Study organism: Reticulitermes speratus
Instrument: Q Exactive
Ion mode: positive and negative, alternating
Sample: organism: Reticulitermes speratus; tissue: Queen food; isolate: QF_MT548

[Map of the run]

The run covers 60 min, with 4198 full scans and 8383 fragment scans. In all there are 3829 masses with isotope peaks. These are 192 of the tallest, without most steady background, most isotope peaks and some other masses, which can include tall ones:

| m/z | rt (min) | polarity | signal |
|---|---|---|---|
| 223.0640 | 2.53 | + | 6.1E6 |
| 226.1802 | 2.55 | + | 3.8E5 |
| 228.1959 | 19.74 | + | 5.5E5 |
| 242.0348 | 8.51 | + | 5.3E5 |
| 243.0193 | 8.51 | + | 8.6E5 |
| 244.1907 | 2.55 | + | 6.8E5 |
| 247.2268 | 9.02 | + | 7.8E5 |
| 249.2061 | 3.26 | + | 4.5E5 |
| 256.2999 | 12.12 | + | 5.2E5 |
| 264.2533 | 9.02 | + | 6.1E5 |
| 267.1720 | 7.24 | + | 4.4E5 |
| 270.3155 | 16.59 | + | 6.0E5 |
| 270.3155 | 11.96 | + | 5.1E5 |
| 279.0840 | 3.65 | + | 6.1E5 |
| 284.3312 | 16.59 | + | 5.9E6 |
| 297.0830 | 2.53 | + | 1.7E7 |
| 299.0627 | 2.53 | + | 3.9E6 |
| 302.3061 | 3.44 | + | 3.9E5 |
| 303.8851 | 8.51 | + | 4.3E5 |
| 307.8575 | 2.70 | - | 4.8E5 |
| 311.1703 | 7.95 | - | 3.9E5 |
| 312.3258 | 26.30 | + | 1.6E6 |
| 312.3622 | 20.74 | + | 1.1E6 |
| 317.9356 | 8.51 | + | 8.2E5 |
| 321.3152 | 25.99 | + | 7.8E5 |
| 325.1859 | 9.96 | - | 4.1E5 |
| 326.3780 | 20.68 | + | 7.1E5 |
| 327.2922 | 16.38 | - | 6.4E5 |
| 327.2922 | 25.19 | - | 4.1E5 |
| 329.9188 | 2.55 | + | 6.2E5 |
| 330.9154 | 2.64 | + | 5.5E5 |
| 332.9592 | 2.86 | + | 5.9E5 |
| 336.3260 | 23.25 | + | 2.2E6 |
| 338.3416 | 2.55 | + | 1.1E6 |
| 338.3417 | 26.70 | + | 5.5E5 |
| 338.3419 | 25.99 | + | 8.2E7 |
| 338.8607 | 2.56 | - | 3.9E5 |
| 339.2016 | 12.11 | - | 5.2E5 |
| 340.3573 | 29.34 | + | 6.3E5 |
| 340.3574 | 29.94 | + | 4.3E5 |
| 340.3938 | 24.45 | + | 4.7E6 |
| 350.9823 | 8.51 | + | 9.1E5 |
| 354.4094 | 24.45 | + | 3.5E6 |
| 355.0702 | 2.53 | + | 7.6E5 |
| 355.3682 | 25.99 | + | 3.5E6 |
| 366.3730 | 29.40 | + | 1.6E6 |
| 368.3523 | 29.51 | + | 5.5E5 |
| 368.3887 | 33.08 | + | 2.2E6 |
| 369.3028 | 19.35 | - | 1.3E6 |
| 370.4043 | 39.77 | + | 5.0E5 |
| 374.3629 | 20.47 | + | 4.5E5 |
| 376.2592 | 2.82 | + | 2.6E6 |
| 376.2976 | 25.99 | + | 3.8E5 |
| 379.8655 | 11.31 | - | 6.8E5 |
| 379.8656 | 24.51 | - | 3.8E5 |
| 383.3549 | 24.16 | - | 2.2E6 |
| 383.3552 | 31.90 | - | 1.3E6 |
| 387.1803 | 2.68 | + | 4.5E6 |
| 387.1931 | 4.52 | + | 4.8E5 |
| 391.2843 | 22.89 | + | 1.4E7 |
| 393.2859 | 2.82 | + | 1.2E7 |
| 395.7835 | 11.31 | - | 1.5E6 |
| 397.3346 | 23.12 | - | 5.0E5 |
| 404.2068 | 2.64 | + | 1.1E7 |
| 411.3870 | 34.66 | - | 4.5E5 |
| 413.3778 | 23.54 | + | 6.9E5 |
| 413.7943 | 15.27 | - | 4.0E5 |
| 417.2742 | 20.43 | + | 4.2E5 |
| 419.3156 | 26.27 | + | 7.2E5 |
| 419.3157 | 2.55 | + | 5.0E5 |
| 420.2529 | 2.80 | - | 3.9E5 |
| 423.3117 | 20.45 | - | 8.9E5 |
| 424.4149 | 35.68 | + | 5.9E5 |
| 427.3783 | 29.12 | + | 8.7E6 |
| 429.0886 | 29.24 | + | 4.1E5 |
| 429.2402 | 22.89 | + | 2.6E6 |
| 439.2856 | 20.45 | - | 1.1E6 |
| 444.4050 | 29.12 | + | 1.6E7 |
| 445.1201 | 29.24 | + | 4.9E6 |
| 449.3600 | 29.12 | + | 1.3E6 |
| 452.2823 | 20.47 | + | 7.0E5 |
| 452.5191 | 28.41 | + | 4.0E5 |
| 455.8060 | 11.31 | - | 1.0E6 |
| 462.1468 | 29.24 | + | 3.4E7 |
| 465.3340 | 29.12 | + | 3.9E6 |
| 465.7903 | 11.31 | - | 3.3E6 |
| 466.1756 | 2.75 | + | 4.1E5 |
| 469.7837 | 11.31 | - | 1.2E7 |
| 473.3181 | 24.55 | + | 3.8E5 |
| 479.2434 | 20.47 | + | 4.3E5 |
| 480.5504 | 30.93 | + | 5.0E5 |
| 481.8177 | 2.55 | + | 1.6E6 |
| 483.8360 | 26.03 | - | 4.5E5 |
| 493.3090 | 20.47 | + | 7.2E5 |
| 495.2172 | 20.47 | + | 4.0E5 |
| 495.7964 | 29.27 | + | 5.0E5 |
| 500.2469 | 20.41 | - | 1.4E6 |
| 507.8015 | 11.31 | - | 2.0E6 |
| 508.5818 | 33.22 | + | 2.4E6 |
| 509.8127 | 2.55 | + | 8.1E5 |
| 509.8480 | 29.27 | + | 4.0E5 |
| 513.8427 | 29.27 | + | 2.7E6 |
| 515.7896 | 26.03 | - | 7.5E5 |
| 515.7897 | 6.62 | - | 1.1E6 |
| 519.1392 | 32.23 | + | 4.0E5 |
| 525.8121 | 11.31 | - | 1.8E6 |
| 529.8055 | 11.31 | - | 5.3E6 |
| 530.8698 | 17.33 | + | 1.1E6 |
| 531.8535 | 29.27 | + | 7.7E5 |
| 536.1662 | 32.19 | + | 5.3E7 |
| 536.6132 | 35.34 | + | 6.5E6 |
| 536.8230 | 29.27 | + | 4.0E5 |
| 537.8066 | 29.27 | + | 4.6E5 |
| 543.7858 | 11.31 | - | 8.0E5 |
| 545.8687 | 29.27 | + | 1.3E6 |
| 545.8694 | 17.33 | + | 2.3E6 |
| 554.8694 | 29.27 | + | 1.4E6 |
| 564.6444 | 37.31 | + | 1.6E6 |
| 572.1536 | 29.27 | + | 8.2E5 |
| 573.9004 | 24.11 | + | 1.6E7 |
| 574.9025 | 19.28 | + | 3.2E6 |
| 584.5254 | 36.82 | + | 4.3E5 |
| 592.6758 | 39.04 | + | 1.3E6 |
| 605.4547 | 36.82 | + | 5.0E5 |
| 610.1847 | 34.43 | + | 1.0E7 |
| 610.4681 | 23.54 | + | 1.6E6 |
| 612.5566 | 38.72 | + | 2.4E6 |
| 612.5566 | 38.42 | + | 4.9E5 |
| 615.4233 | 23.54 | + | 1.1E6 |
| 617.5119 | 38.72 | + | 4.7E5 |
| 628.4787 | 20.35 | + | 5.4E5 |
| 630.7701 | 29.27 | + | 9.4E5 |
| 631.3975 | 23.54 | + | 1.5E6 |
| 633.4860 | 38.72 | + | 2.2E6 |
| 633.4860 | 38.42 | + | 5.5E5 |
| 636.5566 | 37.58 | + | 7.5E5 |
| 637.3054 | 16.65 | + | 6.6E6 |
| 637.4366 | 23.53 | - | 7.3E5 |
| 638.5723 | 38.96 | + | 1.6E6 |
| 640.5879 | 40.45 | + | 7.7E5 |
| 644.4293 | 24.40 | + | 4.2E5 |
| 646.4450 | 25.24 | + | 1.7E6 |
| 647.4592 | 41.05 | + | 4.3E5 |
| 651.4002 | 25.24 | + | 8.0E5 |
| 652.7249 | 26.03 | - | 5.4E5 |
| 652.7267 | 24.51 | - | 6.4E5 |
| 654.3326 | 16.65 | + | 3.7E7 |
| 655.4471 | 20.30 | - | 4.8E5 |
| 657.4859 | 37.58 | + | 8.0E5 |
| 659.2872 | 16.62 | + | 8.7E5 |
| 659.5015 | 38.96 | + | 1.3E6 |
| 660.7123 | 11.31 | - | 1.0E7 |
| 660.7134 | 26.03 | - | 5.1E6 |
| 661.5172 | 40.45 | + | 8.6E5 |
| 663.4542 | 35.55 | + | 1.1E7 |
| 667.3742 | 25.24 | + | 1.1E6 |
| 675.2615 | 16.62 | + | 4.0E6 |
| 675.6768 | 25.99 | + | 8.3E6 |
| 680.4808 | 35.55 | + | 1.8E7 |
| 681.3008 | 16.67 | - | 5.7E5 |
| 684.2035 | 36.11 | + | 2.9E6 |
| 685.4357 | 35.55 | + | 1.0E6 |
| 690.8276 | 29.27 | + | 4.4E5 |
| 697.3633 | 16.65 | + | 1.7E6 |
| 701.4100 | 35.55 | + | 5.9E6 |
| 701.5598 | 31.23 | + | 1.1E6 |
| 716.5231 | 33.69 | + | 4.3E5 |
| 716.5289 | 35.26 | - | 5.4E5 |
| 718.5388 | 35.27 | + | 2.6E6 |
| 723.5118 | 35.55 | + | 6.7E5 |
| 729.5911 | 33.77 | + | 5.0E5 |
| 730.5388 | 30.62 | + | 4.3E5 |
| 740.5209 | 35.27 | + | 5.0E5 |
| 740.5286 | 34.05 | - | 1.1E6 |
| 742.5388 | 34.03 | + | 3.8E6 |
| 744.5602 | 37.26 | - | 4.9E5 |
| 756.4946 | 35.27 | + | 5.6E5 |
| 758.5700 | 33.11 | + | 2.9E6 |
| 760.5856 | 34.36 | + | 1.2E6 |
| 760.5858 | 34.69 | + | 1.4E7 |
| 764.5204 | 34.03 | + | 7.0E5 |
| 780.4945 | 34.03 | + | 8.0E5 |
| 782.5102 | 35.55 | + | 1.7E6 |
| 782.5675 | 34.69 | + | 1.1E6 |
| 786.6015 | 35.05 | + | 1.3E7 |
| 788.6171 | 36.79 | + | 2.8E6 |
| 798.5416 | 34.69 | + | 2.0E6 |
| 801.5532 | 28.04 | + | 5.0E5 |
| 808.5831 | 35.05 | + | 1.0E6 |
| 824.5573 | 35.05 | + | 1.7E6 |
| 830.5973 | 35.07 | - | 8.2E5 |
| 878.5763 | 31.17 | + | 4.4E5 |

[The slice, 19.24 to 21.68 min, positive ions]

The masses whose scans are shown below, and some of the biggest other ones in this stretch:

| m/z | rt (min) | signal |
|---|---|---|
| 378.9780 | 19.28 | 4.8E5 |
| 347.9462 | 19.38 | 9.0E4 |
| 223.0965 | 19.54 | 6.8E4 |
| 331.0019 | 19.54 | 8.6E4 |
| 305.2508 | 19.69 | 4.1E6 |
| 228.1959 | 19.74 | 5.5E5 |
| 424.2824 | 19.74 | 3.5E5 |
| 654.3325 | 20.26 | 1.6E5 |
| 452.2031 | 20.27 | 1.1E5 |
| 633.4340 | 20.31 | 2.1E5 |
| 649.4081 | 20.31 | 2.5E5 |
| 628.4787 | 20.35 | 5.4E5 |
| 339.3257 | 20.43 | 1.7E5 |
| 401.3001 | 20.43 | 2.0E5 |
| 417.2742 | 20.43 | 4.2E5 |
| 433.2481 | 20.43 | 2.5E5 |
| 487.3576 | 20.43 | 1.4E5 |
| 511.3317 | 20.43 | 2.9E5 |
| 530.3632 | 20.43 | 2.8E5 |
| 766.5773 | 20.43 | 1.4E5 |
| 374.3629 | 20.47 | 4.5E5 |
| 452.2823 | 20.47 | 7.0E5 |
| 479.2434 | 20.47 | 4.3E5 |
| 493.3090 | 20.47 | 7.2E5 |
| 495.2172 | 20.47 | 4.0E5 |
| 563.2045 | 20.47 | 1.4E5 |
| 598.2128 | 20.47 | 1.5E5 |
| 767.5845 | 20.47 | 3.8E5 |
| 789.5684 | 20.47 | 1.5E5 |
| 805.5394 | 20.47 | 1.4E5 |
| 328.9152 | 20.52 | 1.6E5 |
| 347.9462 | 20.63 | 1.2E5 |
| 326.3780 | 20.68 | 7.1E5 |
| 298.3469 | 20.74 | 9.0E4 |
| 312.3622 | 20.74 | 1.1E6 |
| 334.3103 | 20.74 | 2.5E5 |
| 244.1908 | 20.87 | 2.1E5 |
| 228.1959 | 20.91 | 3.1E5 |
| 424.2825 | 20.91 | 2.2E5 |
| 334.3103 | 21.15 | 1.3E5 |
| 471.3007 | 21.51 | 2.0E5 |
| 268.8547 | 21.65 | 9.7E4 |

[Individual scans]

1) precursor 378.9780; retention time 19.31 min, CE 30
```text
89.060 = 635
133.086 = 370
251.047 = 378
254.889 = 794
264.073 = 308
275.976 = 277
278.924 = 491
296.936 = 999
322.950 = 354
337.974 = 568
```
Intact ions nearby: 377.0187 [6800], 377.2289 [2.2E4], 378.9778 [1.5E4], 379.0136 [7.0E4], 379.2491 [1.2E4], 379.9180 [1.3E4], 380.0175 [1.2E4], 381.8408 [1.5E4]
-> Reads as inorganic or metal-containing ion. Estimated probability 0.80. The spectrum may be mixed.

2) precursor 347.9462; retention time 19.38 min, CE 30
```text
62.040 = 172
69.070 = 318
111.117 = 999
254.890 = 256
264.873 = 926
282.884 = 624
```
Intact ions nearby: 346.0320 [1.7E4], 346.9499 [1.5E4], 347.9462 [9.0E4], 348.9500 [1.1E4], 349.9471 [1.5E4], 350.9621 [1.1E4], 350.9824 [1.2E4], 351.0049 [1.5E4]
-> Reads as inorganic or metal-containing ion. Estimated probability 0.80.

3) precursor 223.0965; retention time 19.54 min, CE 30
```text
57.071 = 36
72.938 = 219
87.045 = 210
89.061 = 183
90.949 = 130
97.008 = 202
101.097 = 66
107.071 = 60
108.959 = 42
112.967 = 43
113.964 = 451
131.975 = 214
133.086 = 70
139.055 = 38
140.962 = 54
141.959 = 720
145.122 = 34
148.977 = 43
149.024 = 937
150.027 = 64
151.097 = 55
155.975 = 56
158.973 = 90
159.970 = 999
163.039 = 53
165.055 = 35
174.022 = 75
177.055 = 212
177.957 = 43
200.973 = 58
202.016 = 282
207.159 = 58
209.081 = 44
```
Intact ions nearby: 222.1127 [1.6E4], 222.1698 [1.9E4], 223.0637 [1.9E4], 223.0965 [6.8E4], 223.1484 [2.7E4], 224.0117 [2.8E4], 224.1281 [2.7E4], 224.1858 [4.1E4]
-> Composition C12H15O4+; not identified further. Much of the strong signal is not assigned to this ion.

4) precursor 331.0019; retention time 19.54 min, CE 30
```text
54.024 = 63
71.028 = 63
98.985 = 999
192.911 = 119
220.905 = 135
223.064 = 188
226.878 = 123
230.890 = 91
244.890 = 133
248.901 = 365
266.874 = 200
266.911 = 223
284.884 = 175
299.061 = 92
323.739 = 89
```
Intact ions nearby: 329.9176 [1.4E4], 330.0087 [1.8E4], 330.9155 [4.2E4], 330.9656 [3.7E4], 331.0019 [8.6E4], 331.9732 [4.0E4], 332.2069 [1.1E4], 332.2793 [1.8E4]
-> Reads as inorganic or metal-containing ion. Estimated probability 0.80.

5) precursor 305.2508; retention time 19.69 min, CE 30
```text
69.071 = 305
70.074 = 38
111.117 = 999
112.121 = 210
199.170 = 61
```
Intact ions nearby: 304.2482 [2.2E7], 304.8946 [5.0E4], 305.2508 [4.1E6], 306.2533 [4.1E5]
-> [M+NH4]+ of C16H30O4; best candidate, uncertain: 2,2,4-Trimethyl-1,3-pentadienol diisobutyrate, CC(C)C(=O)OCC(C)(C)C(OC(=O)C(C)C)C(C)C. The selected precursor is its M+1 isotope peak. Estimated probability 0.54.

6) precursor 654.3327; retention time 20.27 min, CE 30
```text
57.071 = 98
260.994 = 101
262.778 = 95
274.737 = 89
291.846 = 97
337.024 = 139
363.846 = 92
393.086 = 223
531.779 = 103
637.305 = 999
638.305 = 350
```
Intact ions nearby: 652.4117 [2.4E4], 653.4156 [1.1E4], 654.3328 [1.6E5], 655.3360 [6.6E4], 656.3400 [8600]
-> Best ion formula, uncertain: C33H54NO8P2+.

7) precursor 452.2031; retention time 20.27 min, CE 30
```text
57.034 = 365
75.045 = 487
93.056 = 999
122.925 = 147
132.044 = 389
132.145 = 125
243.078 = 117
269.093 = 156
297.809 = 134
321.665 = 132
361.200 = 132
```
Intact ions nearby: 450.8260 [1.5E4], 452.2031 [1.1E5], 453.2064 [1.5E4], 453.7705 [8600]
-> C21H30N3O8+; most likely C21H26N2O8 as [M+NH4]+. No structure assigned. Estimated probability 0.88. Class: Benzene and substituted derivatives. A better scan would help confirm this.
Annotated peaks:
361.200 C19H27N3O4+•
243.078 C13H11N2O3+
132.044 C8H6NO+
93.056 C3H9O3+
75.045 C3H7O2+
57.034 C3H5O+
Candidates for C21H26N2O8 [M+NH4]+, with the chance of each:
O=C(Nc1ccc(Cc2ccc(NC(=O)OCC(O)CO)cc2)cc1)OCC(O)CO (in silico) (0.17)
O=C(Nc1ccc(Cc2ccc(NC(=O)OC(CO)CO)cc2)cc1)OC(CO)CO (0.05)
not listed (0.78)

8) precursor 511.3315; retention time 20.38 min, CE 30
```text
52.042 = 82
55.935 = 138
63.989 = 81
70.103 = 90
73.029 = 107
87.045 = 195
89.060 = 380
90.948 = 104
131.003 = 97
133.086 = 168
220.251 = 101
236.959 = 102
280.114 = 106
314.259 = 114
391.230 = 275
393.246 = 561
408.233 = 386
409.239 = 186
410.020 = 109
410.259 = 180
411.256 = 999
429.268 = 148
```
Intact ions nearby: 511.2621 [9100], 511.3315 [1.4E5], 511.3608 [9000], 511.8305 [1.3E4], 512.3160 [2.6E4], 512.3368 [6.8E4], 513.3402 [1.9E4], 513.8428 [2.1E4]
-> Formula: undetermined. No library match.

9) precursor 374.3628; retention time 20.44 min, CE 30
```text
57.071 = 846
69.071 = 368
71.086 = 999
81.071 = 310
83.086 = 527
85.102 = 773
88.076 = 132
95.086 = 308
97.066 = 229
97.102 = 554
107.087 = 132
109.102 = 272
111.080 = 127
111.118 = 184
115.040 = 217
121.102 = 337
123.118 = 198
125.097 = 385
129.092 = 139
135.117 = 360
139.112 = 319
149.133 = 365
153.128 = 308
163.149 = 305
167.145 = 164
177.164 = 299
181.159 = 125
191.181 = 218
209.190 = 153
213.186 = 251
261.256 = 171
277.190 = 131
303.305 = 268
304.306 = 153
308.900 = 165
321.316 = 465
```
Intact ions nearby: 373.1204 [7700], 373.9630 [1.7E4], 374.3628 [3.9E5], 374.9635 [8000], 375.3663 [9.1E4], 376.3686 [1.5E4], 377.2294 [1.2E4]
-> Tentatively 9-hydroxydocosanoic acid, CCCCCCCCCCCCCC(O)CCCCCCCC(=O)O or a related isomer (C22H44O3, [M+NH4]+). Estimated probability 0.50. Class: Fatty Acyls.
Annotated peaks:
321.316 C22H41O+ loss of 2 H2O + NH3
303.305 C22H39+
191.181 C14H23+
181.159 C12H21O+
177.164 C13H21+
163.149 C12H19+
153.128 C10H17O+
149.133 C11H17+
139.112 C9H15O+
135.117 C10H15+
129.092 C7H13O2+
125.097 C8H13O+
123.118 C9H15+
121.102 C9H13+
111.118 C8H15+
111.080 C7H11O+
109.102 C8H13+
107.087 C8H11+
97.102 C7H13+
97.066 C6H9O+
95.086 C7H11+
85.102 C6H13+
83.086 C6H11+
81.071 C6H9+
71.086 C5H11+
69.071 C5H9+
57.071 C4H9+
Candidates for C22H44O3 [M+NH4]+, with the chance of each:
9-hydroxydocosanoic acid, CCCCCCCCCCCCCC(O)CCCCCCCC(=O)O (0.08)
14-hydroxydocosanoic acid, CCCCCCCCC(O)CCCCCCCCCCCCC(=O)O (0.05)
not listed (0.87)

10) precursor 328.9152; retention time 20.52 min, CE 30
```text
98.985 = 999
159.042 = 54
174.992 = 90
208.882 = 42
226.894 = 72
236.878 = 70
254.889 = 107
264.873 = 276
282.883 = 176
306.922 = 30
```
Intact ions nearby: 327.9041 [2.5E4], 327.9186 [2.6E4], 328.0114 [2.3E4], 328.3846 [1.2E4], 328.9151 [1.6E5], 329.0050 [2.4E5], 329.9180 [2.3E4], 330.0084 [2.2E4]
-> Reads as inorganic or metal-containing ion. Estimated probability 0.80. The spectrum may be mixed.

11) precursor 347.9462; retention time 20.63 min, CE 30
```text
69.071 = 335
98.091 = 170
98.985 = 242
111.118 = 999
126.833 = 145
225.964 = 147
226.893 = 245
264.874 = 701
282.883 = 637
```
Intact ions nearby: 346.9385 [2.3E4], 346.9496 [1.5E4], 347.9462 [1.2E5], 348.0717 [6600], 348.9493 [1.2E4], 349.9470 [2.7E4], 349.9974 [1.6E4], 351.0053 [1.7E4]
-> Reads as inorganic or metal-containing ion. Estimated probability 0.80.

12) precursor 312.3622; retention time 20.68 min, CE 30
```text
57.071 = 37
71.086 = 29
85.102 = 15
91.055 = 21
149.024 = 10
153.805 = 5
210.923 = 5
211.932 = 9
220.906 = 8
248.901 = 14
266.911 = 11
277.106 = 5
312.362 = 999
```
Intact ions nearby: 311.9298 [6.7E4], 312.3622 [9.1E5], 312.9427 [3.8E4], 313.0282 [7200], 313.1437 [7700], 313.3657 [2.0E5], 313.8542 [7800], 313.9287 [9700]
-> Formula: undetermined. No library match.

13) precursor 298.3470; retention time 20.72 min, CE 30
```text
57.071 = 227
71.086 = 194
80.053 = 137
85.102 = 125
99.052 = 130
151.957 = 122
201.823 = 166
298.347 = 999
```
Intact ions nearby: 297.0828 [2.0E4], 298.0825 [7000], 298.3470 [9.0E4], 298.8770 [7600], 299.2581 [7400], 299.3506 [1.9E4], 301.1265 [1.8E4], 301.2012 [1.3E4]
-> Composition C20H44N+; not identified further.

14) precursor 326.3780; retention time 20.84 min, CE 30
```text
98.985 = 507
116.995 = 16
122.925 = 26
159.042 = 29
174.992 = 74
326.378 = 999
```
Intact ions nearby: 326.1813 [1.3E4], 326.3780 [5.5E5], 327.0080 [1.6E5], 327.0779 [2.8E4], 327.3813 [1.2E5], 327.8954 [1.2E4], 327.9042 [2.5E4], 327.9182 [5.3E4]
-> Best ion formula, uncertain: C22H48N+.

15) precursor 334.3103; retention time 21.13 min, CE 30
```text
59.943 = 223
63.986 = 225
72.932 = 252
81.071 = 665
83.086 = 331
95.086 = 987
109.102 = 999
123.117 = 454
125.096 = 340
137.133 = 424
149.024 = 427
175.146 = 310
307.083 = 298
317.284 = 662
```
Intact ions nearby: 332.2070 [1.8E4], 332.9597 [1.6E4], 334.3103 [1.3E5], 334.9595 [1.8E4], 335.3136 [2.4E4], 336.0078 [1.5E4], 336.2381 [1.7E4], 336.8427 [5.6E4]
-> Composition C22H40NO+; not identified further. A better scan would help confirm this. Estimated probability 0.98.
Annotated peaks:
317.284 C22H37O+ loss of NH3
137.133 C10H17+ loss of C12H23NO
125.096 C8H13O+
123.117 C9H15+
109.102 C8H13+
95.086 C7H11+
83.086 C6H11+
81.071 C6H9+

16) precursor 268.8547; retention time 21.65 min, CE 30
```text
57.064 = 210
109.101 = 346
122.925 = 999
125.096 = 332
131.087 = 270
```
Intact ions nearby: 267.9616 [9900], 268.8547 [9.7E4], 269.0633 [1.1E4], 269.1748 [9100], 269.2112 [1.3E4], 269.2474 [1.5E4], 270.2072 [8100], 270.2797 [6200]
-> Formula: undetermined. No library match.

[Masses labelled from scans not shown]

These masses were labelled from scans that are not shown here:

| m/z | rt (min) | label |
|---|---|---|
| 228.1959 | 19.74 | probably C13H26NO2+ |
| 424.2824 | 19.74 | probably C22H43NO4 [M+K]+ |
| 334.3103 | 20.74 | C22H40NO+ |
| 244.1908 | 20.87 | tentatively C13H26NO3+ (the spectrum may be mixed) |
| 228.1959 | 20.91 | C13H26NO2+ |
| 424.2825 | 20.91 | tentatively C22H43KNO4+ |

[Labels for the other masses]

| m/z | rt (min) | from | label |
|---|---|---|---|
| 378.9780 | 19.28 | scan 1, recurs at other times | probably an inorganic or metal-containing ion (perhaps background, or a peak's tail) |
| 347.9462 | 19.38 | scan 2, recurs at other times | probably an inorganic or metal-containing ion (perhaps background, or a peak's tail) |
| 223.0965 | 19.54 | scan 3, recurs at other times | probably C12H15O4+ (the spectrum may be mixed) (perhaps background, or a peak's tail) |
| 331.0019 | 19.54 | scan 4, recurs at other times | probably an inorganic or metal-containing ion (perhaps background, or a peak's tail) |
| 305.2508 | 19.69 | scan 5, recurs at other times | perhaps an isotope peak of C16H34NO4+ (perhaps background, or a peak's tail) |
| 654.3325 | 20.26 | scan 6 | tentatively C33H54NO8P2+ |
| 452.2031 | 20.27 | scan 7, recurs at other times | probably C21H26N2O8 [M+NH4]+ (perhaps background, or a peak's tail) |
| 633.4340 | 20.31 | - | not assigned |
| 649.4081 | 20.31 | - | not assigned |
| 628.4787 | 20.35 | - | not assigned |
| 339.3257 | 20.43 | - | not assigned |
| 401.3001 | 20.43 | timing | probably [M+2Na-H]+ of the molecule that gives 374.3629 (tentatively 9-hydroxydocosanoic acid or an isomer) |
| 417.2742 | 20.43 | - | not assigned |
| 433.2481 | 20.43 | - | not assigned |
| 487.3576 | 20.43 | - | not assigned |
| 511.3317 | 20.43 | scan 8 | not assigned |
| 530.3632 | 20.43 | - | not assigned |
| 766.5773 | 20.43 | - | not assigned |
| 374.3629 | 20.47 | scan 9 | tentatively 9-hydroxydocosanoic acid or an isomer, C22H44O3 [M+NH4]+ |
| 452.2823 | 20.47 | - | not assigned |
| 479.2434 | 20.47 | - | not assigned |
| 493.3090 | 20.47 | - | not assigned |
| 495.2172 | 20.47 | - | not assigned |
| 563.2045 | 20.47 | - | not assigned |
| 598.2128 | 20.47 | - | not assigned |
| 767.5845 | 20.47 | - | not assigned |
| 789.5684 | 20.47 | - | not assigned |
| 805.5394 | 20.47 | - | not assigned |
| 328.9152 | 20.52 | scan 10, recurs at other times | probably an inorganic or metal-containing ion (perhaps background, or a peak's tail) |
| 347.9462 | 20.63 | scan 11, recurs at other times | probably an inorganic or metal-containing ion (perhaps background, or a peak's tail) |
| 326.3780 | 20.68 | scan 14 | tentatively C22H48N+ |
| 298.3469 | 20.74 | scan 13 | probably C20H44N+ |
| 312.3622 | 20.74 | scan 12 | not assigned |
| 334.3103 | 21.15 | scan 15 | probably C22H40NO+ |
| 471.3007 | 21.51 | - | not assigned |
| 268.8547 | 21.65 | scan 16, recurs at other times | not assigned (perhaps background, or a peak's tail) |

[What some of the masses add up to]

- At 20.47 min, 2 masses probably come from one molecule, tentatively 9-hydroxydocosanoic acid or an isomer (C22H44O3): 374.3629 [M+NH4]+ and 401.3001 [M+2Na-H]+.